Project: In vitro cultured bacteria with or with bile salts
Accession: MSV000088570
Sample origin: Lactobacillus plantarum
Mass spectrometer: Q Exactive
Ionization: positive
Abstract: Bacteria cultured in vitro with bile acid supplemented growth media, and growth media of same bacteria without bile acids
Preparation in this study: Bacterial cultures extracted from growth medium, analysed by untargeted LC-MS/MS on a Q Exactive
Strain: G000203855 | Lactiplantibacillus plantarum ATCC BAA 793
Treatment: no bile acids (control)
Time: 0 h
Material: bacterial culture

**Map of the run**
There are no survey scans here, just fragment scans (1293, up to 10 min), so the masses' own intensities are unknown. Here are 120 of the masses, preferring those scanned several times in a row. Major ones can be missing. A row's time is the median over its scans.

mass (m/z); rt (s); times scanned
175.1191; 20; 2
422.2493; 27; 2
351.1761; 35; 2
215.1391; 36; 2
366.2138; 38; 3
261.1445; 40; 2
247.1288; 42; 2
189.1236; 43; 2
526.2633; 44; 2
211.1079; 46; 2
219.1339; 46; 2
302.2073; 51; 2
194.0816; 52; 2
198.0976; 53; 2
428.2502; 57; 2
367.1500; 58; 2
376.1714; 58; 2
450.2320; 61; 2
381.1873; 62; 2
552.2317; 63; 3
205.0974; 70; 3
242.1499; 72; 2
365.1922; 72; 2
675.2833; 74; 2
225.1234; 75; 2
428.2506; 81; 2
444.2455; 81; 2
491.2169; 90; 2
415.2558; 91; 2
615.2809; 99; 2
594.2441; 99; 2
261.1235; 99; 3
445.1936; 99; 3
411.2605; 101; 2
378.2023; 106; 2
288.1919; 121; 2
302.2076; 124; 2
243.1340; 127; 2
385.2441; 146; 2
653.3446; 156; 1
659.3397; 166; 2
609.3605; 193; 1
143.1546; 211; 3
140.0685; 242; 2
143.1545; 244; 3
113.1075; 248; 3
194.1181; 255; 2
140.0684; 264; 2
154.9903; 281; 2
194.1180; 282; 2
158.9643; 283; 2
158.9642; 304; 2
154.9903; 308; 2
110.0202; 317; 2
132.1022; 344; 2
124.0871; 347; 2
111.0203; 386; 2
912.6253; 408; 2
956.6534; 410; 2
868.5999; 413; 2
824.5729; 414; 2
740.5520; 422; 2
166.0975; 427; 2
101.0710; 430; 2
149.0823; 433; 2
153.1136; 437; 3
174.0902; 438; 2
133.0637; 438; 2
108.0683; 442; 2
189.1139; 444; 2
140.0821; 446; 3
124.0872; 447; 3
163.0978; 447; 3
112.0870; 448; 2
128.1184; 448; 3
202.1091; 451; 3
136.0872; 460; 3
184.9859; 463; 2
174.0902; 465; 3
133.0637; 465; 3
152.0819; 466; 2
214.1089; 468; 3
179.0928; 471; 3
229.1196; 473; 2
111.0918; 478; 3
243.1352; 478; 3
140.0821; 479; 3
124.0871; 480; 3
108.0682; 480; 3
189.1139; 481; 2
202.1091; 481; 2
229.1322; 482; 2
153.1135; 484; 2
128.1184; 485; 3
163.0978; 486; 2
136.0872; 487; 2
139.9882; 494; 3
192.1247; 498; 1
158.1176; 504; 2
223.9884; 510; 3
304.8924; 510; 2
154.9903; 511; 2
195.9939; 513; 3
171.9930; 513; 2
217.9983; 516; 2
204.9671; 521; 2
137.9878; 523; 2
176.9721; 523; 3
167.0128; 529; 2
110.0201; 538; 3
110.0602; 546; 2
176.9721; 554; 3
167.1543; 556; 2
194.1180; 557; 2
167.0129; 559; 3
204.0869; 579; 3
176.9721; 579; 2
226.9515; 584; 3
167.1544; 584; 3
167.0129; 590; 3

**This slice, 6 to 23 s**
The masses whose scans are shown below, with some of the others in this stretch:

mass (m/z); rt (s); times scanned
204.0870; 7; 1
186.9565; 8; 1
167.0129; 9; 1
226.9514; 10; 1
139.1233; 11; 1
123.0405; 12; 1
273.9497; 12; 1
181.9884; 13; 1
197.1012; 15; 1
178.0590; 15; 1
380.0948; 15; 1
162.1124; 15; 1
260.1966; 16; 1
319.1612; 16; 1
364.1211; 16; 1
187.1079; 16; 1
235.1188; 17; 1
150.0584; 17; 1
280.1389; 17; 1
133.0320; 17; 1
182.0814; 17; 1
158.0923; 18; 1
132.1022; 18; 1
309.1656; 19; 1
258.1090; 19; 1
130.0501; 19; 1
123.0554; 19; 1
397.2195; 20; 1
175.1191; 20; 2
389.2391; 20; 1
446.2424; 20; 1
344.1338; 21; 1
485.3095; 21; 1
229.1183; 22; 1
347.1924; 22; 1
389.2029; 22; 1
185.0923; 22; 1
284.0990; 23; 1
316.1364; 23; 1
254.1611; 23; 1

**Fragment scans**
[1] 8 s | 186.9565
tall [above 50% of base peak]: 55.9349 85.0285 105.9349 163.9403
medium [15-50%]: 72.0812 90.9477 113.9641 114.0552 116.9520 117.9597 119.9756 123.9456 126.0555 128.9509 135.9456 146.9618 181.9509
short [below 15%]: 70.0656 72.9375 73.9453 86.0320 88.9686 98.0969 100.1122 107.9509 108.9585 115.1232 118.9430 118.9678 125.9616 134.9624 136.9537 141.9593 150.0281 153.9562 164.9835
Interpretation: Reads as inorganic or metal-containing ion.

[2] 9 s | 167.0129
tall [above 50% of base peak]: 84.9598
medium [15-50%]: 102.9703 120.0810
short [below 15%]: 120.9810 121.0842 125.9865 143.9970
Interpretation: Likely calcium adduct ion: CaC5H7N2O2+.

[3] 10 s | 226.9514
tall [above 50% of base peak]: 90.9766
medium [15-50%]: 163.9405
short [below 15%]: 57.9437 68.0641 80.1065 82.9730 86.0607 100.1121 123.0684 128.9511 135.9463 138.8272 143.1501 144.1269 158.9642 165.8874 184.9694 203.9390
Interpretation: Reads as salt cluster ion.

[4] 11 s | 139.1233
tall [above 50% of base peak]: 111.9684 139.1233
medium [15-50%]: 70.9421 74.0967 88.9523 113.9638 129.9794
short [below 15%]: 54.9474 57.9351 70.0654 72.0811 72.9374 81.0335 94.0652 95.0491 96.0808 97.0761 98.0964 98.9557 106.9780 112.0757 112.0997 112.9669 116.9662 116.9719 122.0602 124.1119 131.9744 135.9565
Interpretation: Tentative composition C8H15N2+. This spectrum alone may not be enough to confirm it. Some main peaks are unassigned, so the spectrum may be mixed.

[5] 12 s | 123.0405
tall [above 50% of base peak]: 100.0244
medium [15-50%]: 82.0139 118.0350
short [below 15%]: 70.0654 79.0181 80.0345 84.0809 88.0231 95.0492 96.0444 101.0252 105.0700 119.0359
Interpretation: Likely magnesium adduct ion: MgC4H7N2O+.

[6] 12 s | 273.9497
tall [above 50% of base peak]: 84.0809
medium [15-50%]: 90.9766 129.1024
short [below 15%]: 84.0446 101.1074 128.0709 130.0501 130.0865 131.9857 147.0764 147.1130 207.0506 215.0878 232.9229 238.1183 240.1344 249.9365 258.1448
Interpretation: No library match. Formula: undetermined.

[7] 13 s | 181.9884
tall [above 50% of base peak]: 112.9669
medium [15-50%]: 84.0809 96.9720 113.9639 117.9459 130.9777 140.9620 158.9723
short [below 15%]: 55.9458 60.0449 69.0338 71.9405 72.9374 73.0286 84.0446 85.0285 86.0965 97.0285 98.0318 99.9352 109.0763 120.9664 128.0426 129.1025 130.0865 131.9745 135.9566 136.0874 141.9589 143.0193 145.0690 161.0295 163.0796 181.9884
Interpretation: Reads as inorganic or metal-containing ion.

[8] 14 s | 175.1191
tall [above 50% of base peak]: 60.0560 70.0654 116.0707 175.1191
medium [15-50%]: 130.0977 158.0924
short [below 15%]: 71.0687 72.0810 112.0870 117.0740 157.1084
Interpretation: [M+H]+, C6H14N4O2, C(=O)(O)C(N)CCCNC(=N)N, Arginine [level 2].
Peak assignments:
- 70.0654 = C4H8N+
- 72.0810 = C4H10N+
- 112.0870 = C5H10N3+ loss of CH5NO2
- 116.0707 = C5H10NO2+ loss of CH5N3
- 130.0977 = C5H12N3O+ loss of CH3NO
- 157.1084 = C6H13N4O+ loss of H2O
- 158.0924 = C6H12N3O2+ loss of NH3
- 175.1191 = C6H15N4O2+ precursor

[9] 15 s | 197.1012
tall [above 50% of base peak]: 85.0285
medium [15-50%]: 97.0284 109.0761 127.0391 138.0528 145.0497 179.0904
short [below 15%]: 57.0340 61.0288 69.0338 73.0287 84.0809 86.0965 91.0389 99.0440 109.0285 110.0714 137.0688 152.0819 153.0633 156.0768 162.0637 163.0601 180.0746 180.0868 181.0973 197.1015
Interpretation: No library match. Formula: undetermined. Losses from the precursor: H2O to 179.0904. Low-mass fragments fit 69.0338 C4H5O+, 61.0288 C2H5O2+.

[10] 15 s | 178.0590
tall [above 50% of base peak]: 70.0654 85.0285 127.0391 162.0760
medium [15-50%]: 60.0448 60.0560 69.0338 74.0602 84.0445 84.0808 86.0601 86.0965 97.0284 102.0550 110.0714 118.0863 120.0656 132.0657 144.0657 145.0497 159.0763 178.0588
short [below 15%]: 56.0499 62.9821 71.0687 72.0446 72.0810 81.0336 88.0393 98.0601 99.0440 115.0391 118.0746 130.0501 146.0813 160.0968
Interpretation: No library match. Formula: undetermined. Low-mass fragments fit 132.0657 C5H10NO3+, 130.0501 C5H8NO3+, 127.0391 C6H7O3+, 120.0656 C4H10NO3+, 115.0391 C5H7O3+, 110.0714 C5H8N3+, 102.0550 C4H8NO2+, 99.0440 C5H7O2+, 98.0601 C5H8NO+, 97.0284 C5H5O2+, 88.0393 C3H6NO2+, 86.0601 C4H8NO+, 85.0285 C4H5O2+, 84.0445 C4H6NO+, 81.0336 C5H5O+, 74.0602 C3H8NO+, 72.0446 C3H6NO+, 70.0654 C4H8N+, 69.0338 C4H5O+, 60.0448 C2H6NO+, 56.0499 C3H6N+.

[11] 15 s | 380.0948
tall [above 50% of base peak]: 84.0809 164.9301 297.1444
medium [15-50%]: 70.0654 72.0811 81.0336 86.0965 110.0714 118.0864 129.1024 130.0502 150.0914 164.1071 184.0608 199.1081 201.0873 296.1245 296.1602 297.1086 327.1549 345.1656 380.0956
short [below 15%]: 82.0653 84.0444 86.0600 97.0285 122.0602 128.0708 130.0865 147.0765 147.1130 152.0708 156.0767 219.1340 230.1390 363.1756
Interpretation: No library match. Formula: undetermined. Low-mass fragments fit 164.1071 C10H14NO+, 156.0767 C6H10N3O2+, 152.0708 C8H10NO2+, 150.0914 C9H12NO+, 147.1130 C6H15N2O2+, 147.0765 C5H11N2O3+, 130.0865 C6H12NO2+, 130.0502 C5H8NO3+, 129.1024 C6H13N2O+, 128.0708 C6H10NO2+, 122.0602 C7H8NO+, 118.0864 C5H12NO2+, 110.0714 C5H8N3+, 97.0285 C5H5O2+, 86.0965 C5H12N+, 86.0600 C4H8NO+, 84.0809 C5H10N+, 84.0444 C4H6NO+, 82.0653 C5H8N+, 81.0336 C5H5O+, 72.0811 C4H10N+, 70.0654 C4H8N+.

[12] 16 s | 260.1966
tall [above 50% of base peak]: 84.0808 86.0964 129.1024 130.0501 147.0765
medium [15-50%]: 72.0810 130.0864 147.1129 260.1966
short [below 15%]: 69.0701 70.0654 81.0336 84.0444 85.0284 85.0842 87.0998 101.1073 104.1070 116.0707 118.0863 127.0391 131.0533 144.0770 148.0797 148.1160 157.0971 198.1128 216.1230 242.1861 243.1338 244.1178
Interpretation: Ion C12H26N3O3+, likely [M+H]+ of C12H25N3O3; structure open. Class: Carboxylic acids and derivatives.
Structure candidates for C12H25N3O3 [M+H]+, most likely first:
- Lysyl-Isoleucine, CCC(C)C(NC(=O)C(N)CCCCN)C(=O)O (0.09)
- isoleucyl-lysine, CCC(C)C(N)C(=O)NC(CCCCN)C(=O)O (0.05)
- H-Lys-Leu-OH, CC(C)CC(NC(=O)C(N)CCCCN)C(=O)O (0.05)
- 6-amino-2-(2-aminohexanoylamino)hexanoic acid, CCCCC(N)C(=O)NC(CCCCN)C(=O)O (0.03)
- not listed (0.78)
Peak assignments:
- 69.0701 = C5H9+
- 70.0654 = C4H8N+
- 72.0810 = C4H10N+
- 81.0336 = C5H5O+
- 84.0444 = C4H6NO+
- 84.0808 = C5H10N+
- 86.0964 = C5H12N+
- 101.1073 = C5H13N2+
- 118.0863 = C5H12NO2+
- 129.1024 = C6H13N2O+
- 130.0501 = C5H8NO3+
- 130.0864 = C6H12NO2+
- 147.0765 = C5H11N2O3+
- 147.1129 = C6H15N2O2+
- 157.0971 = C7H13N2O2+
- 260.1966 = C12H26N3O3+ precursor

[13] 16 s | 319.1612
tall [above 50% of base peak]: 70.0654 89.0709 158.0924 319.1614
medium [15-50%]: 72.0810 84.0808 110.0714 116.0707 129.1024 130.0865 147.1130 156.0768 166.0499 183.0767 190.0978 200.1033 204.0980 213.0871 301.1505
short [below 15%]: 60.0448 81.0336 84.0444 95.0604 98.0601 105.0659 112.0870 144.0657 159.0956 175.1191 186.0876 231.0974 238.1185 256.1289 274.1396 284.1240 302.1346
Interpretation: Tentatively Ala-Gln-Thr, CC(N)C(=O)NC(CCC(N)=O)C(=O)NC(C(=O)O)C(C)O or a related isomer (C12H22N4O6, [M+H]+).
Structure candidates for C12H22N4O6 [M+H]+, most likely first:
- Ala-Gln-Thr, CC(N)C(=O)NC(CCC(N)=O)C(=O)NC(C(=O)O)C(C)O (0.35)
- not listed (0.65)
Peak assignments:
- 60.0448 = C2H6NO+
- 70.0654 = C4H8N+
- 72.0810 = C4H10N+
- 81.0336 = C5H5O+
- 84.0444 = C4H6NO+
- 84.0808 = C5H10N+
- 89.0709 = C3H9N2O+
- 95.0604 = C5H7N2+
- 98.0601 = C5H8NO+
- 105.0659 = C3H9N2O2+
- 110.0714 = C5H8N3+
- 112.0870 = C5H10N3+
- 116.0707 = C5H10NO2+
- 129.1024 = C6H13N2O+
- 130.0865 = C6H12NO2+
- 144.0657 = C6H10NO3+
- 147.1130 = C6H15N2O2+
- 156.0768 = C6H10N3O2+
- 158.0924 = C6H12N3O2+
- 166.0499 = C8H8NO3+
- 175.1191 = C6H15N4O2+
- 183.0767 = C8H11N2O3+
- 186.0876 = C7H12N3O3+
- 190.0978 = C10H12N3O+
- 200.1033 = C8H14N3O3+
- 204.0980 = C7H14N3O4+
- 213.0871 = C9H13N2O4+
- 231.0974 = C9H15N2O5+ loss of C3H8N2O
- 238.1185 = C11H16N3O3+
- 256.1289 = C11H18N3O4+ loss of CH5NO2
- 274.1396 = C11H20N3O5+ loss of CH3NO
- 284.1240 = C12H18N3O5+ loss of H2O + NH3
- 301.1505 = C12H21N4O5+ loss of H2O
- 302.1346 = C12H20N3O6+ loss of NH3
- 319.1614 = C12H23N4O6+ precursor

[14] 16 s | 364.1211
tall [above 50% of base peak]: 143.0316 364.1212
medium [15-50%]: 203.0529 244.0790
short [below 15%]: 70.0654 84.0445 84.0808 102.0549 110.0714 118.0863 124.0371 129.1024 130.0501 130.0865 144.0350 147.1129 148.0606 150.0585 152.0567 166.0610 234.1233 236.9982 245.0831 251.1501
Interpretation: Ion C12H23NNaO10+, likely [M+Na]+ of C12H23NO10; structure open.
Peak assignments:
- 70.0654 = C4H8N+
- 84.0445 = C4H6NO+
- 84.0808 = C5H10N+
- 118.0863 = C5H12NO2+
- 124.0371 = C4H7NNaO2+
- 130.0501 = C5H8NO3+
- 143.0316 = C4H8NaO4+
- 148.0606 = C5H10NO4+
- 203.0529 = C6H12NaO6+
- 244.0790 = C8H15NNaO6+
- 364.1212 = C12H23NNaO10+ precursor

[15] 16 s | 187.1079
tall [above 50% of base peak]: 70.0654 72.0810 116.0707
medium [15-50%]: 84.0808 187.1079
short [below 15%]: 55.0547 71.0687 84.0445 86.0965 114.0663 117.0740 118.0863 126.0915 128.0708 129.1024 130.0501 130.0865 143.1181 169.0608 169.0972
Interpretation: [M+H]+ of C8H14N2O3; probably Alanyl-proline, CC(N)C(=O)N1CCCC1C(=O)O or a near isomer. Class: Carboxylic acids and derivatives.
Peak assignments:
- 70.0654 = C4H8N+
- 72.0810 = C4H10N+
- 84.0445 = C4H6NO+
- 84.0808 = C5H10N+
- 86.0965 = C5H12N+
- 116.0707 = C5H10NO2+ loss of C3H5NO
- 118.0863 = C5H12NO2+ loss of C3H3NO
- 126.0915 = C7H12NO+ loss of CH3NO2
- 128.0708 = C6H10NO2+ loss of C2H5NO
- 129.1024 = C6H13N2O+ loss of C2H2O2
- 130.0501 = C5H8NO3+ loss of C3H7N
- 130.0865 = C6H12NO2+ loss of C2H3NO
- 143.1181 = C7H15N2O+ loss of CO2
- 187.1079 = C8H15N2O3+ precursor

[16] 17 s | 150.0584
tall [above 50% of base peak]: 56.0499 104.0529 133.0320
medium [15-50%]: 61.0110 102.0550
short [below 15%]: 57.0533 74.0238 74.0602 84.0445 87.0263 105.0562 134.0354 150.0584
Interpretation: Methionine, C5H11NO2S, [M+H]+, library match (level 2). SMILES CSCCC(N)C(=O)O. Compound class: Organic acids and derivatives > Carboxylic acids and derivatives.
Peak assignments:
- 56.0499 = C3H6N+ loss of C2H6O2S
- 61.0110 = C2H5S+ loss of C3H7NO2
- 74.0238 = C2H4NO2+ loss of C3H8S
- 74.0602 = C3H8NO+ loss of C2H4OS
- 84.0445 = C4H6NO+
- 87.0263 = C4H7S+ loss of CH5NO2
- 102.0550 = C4H8NO2+ loss of CH4S
- 104.0529 = C4H10NS+ loss of CH2O2
- 133.0320 = C5H9O2S+ loss of NH3
- 150.0584 = C5H12NO2S+ precursor

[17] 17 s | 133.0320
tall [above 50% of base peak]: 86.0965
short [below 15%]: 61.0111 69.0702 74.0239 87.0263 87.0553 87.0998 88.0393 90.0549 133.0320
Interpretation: Comes out with scan 16, and together they fit one molecule, C5H11NO2S, as [M+H]+ there and [M+H-NH3]+ here. Going by this scan only: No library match. Formula: undetermined. Losses from the precursor: CH2O2 to 87.0263. Low-mass fragments fit 69.0702 C5H9+.

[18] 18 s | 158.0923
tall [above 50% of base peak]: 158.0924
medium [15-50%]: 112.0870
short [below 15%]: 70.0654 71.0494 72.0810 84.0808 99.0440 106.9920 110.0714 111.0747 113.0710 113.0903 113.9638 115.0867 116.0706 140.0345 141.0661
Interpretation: Comes out with scan 8, and together they fit one molecule, C6H14N4O2, as [M+H]+ there and [M+H-NH3]+ here. The ion is then C6H12N3O2+.
Peak assignments:
- 70.0654 = C4H8N+ loss of C2H4N2O2
- 72.0810 = C4H10N+ loss of C2H2N2O2
- 84.0808 = C5H10N+ loss of CH2N2O2
- 112.0870 = C5H10N3+ loss of CH2O2
- 113.0710 = C5H9N2O+ loss of CH3NO
- 115.0867 = C5H11N2O+ loss of HNCO
- 116.0706 = C5H10NO2+ loss of CH2N2
- 141.0661 = C6H9N2O2+ loss of NH3
- 158.0924 = C6H12N3O2+ precursor

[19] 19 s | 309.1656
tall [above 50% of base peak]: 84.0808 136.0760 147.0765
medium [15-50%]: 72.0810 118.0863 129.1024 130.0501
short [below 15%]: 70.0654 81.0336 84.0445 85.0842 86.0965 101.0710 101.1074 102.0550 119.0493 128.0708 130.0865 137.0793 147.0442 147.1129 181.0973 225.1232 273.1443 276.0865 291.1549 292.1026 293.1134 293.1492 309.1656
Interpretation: Ion C12H25N2O7+, likely [M+H]+ of C12H24N2O7; structure open.
Peak assignments:
- 70.0654 = C4H8N+
- 72.0810 = C4H10N+
- 84.0445 = C4H6NO+
- 84.0808 = C5H10N+
- 86.0965 = C5H12N+
- 118.0863 = C5H12NO2+
- 128.0708 = C6H10NO2+
- 129.1024 = C6H13N2O+
- 130.0501 = C5H8NO3+
- 130.0865 = C6H12NO2+
- 136.0760 = C8H10NO+
- 147.0442 = C9H7O2+
- 147.0765 = C5H11N2O3+
- 147.1129 = C6H15N2O2+
- 225.1232 = C11H17N2O3+
- 273.1443 = C12H21N2O5+ loss of 2 H2O
- 291.1549 = C12H23N2O6+ loss of H2O
- 309.1656 = C12H25N2O7+ precursor

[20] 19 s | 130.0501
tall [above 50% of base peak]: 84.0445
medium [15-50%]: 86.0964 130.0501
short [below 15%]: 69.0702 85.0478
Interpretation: Composition C5H8NO3+; not identified further. Possibly formed in the source.
Peak assignments:
- 84.0445 = C4H6NO+ loss of CH2O2
- 130.0501 = C5H8NO3+ precursor

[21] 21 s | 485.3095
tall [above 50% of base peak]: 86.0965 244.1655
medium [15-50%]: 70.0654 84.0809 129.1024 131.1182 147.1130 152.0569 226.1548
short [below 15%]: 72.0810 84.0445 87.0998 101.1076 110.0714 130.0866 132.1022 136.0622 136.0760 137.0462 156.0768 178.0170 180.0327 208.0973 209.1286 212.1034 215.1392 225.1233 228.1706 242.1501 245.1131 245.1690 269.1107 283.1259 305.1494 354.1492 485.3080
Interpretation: Ion C22H41N6O6+, likely [M+H]+ of C22H40N6O6; structure open. Class: Polypeptides.
Structure candidates for C22H40N6O6 [M+H]+, most likely first:
- CC(C)CC(N)C(=O)NC(CCC(N)=O)C(=O)N1CCCC1C(=O)NC(CCCCN)C(=O)O (in silico) (0.16)
- CCC(C)C(N)C(=O)NC(CCC(N)=O)C(=O)N1CCCC1C(=O)NC(CCCCN)C(=O)O (in silico) (0.05)
- not listed (0.79)
Peak assignments:
- 70.0654 = C4H8N+
- 72.0810 = C4H10N+
- 84.0445 = C4H6NO+
- 84.0809 = C5H10N+
- 86.0965 = C5H12N+
- 101.1076 = C5H13N2+
- 110.0714 = C5H8N3+
- 129.1024 = C6H13N2O+
- 130.0866 = C6H12NO2+
- 131.1182 = C6H15N2O+
- 132.1022 = C6H14NO2+
- 136.0622 = C5H6N5+
- 136.0760 = C8H10NO+
- 137.0462 = C5H5N4O+
- 147.1130 = C6H15N2O2+
- 152.0569 = C5H6N5O+
- 156.0768 = C6H10N3O2+
- 208.0973 = C11H14NO3+
- 209.1286 = C11H17N2O2+
- 212.1034 = C9H14N3O3+
- 215.1392 = C10H19N2O3+
- 225.1233 = C11H17N2O3+
- 226.1548 = C11H20N3O2+
- 228.1706 = C11H22N3O2+
- 242.1501 = C11H20N3O3+
- 244.1655 = C11H22N3O3+
- 245.1131 = C10H17N2O5+
- 485.3080 = C22H41N6O6+ precursor

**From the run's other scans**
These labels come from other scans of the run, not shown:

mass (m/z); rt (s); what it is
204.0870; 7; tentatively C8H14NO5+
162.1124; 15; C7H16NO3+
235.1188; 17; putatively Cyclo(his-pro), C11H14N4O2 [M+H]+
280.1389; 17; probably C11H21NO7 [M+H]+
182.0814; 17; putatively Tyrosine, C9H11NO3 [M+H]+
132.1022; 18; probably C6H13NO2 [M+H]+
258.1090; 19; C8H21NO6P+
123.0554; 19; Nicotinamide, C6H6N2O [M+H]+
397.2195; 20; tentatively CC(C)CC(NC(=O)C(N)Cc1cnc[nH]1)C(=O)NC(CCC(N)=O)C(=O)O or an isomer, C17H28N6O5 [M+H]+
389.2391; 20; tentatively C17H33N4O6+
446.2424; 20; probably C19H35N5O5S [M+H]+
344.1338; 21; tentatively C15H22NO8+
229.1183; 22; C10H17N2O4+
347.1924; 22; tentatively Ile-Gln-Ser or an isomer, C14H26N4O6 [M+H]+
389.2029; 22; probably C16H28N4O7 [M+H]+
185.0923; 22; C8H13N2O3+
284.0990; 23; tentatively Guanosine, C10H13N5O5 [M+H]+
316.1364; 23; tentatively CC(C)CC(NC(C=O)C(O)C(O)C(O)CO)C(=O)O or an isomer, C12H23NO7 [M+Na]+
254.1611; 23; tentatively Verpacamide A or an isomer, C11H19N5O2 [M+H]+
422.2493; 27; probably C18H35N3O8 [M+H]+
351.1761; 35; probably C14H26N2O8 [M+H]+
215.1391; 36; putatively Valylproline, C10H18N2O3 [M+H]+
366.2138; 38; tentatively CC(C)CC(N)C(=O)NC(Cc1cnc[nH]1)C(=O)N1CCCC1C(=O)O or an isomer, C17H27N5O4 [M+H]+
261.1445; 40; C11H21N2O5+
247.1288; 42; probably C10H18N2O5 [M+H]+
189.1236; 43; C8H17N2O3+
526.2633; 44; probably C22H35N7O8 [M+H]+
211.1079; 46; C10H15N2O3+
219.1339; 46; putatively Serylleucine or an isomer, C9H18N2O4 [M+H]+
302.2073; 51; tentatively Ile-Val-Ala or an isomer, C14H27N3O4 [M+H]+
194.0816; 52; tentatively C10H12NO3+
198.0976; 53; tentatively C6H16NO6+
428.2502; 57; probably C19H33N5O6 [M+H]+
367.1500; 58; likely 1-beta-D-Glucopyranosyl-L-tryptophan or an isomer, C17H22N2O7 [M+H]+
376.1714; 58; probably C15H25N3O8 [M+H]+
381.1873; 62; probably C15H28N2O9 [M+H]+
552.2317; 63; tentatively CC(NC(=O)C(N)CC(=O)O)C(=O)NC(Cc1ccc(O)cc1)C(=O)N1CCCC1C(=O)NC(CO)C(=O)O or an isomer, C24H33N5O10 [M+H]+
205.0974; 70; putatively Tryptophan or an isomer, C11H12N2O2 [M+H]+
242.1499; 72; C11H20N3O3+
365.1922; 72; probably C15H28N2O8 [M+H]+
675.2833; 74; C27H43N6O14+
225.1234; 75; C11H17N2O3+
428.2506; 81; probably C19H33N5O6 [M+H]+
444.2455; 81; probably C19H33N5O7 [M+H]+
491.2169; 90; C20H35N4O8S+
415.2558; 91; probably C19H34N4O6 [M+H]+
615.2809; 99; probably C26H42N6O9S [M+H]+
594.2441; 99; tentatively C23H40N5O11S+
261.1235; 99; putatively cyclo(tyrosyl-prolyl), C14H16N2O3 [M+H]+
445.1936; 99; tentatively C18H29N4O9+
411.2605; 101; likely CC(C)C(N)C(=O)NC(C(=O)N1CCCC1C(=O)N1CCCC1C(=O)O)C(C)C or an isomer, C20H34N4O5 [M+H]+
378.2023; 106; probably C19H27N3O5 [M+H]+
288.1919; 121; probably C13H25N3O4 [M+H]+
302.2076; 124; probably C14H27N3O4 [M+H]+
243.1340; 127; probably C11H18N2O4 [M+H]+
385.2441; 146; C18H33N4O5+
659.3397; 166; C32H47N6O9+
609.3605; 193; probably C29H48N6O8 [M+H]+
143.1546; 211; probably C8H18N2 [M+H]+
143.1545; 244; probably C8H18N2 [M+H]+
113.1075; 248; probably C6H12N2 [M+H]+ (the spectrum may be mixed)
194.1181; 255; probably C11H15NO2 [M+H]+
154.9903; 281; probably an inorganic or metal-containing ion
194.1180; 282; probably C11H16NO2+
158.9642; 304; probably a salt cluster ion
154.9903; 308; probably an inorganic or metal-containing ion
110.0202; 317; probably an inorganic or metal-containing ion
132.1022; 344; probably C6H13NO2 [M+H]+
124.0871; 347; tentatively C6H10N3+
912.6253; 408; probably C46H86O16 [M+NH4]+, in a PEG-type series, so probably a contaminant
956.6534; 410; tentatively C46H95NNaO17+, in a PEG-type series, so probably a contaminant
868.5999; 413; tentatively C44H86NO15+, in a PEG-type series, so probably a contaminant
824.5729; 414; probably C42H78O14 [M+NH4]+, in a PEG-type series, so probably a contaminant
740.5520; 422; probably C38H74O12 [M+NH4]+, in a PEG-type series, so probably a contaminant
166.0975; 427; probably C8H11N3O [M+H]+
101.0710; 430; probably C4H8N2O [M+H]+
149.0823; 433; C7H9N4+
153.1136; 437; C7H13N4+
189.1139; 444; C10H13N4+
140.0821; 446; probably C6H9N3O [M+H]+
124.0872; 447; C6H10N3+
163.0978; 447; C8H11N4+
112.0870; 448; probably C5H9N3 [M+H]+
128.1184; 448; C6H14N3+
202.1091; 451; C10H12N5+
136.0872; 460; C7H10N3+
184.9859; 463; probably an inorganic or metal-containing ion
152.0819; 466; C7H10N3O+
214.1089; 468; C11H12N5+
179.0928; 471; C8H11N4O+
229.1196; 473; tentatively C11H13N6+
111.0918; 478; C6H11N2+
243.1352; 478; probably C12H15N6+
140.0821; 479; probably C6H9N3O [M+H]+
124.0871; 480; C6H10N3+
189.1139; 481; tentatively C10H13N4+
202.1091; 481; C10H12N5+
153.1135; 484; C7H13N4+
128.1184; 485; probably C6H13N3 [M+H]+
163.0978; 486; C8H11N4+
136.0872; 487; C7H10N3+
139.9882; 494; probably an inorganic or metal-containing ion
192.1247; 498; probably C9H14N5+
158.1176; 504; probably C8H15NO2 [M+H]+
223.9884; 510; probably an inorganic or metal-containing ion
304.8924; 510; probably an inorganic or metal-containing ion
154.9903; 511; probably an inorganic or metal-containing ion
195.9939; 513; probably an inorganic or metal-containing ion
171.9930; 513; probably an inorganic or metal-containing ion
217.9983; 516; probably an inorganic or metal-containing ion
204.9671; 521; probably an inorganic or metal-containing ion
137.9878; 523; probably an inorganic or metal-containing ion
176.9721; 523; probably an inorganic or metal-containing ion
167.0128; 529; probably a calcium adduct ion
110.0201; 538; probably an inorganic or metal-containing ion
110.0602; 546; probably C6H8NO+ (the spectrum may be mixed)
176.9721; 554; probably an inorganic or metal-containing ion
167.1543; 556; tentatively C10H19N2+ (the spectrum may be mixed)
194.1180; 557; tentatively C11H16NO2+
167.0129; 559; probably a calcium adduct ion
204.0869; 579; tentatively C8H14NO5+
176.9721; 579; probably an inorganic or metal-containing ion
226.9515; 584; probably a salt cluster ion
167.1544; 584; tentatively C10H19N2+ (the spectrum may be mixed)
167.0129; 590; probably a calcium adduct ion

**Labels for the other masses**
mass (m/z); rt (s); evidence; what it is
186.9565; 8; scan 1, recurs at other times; probably an inorganic or metal-containing ion (perhaps background, or a peak's tail)
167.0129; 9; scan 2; probably a calcium adduct ion
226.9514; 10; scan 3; probably a salt cluster ion
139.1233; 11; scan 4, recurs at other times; tentatively C8H15N2+ (the spectrum may be mixed) (perhaps background, or a peak's tail)
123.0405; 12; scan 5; probably a magnesium adduct ion
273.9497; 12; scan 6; unknown
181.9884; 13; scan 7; probably an inorganic or metal-containing ion
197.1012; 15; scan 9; unknown
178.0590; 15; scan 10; unknown
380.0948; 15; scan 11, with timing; probably [M+K]+ of the molecule that gives 364.1211 (C12H23NO10)
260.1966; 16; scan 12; probably C12H25N3O3 [M+H]+
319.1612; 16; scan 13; tentatively Ala-Gln-Thr or an isomer, C12H22N4O6 [M+H]+
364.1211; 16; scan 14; probably C12H23NO10 [M+Na]+
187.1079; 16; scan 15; likely Alanyl-proline or an isomer, C8H14N2O3 [M+H]+
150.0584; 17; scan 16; putatively Methionine, C5H11NO2S [M+H]+
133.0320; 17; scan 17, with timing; probably [M+H-NH3]+ of the molecule that gives 150.0584 (putatively Methionine)
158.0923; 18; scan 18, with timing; probably [M+H-NH3]+ of the molecule that gives 175.1191 (putatively Arginine)
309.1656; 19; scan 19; probably C12H24N2O7 [M+H]+
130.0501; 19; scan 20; C5H8NO3+
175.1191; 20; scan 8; putatively Arginine, C6H14N4O2 [M+H]+
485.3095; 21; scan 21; probably C22H40N6O6 [M+H]+
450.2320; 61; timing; probably [M+Na]+ of the molecule that gives 428.2502 (C19H33N5O6)
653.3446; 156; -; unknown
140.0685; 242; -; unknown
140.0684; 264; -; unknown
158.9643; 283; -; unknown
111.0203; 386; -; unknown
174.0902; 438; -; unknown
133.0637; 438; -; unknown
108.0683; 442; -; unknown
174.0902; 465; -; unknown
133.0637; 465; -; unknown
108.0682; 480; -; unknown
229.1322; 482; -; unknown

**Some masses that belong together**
- At 16 s, 2 masses probably come from one molecule, C12H23NO10: 364.1211 [M+Na]+ and 380.0948 [M+K]+.
- At 17 s, 2 masses probably come from one molecule, putatively Methionine (C5H11NO2S): 150.0584 [M+H]+ and 133.0320 [M+H-NH3]+.
- At 20 s, 2 masses probably come from one molecule, putatively Arginine (C6H14N4O2): 175.1191 [M+H]+ and 158.0923 [M+H-NH3]+.
- At 57 s, 2 masses probably come from one molecule, C19H33N5O6: 428.2502 [M+H]+ and 450.2320 [M+Na]+.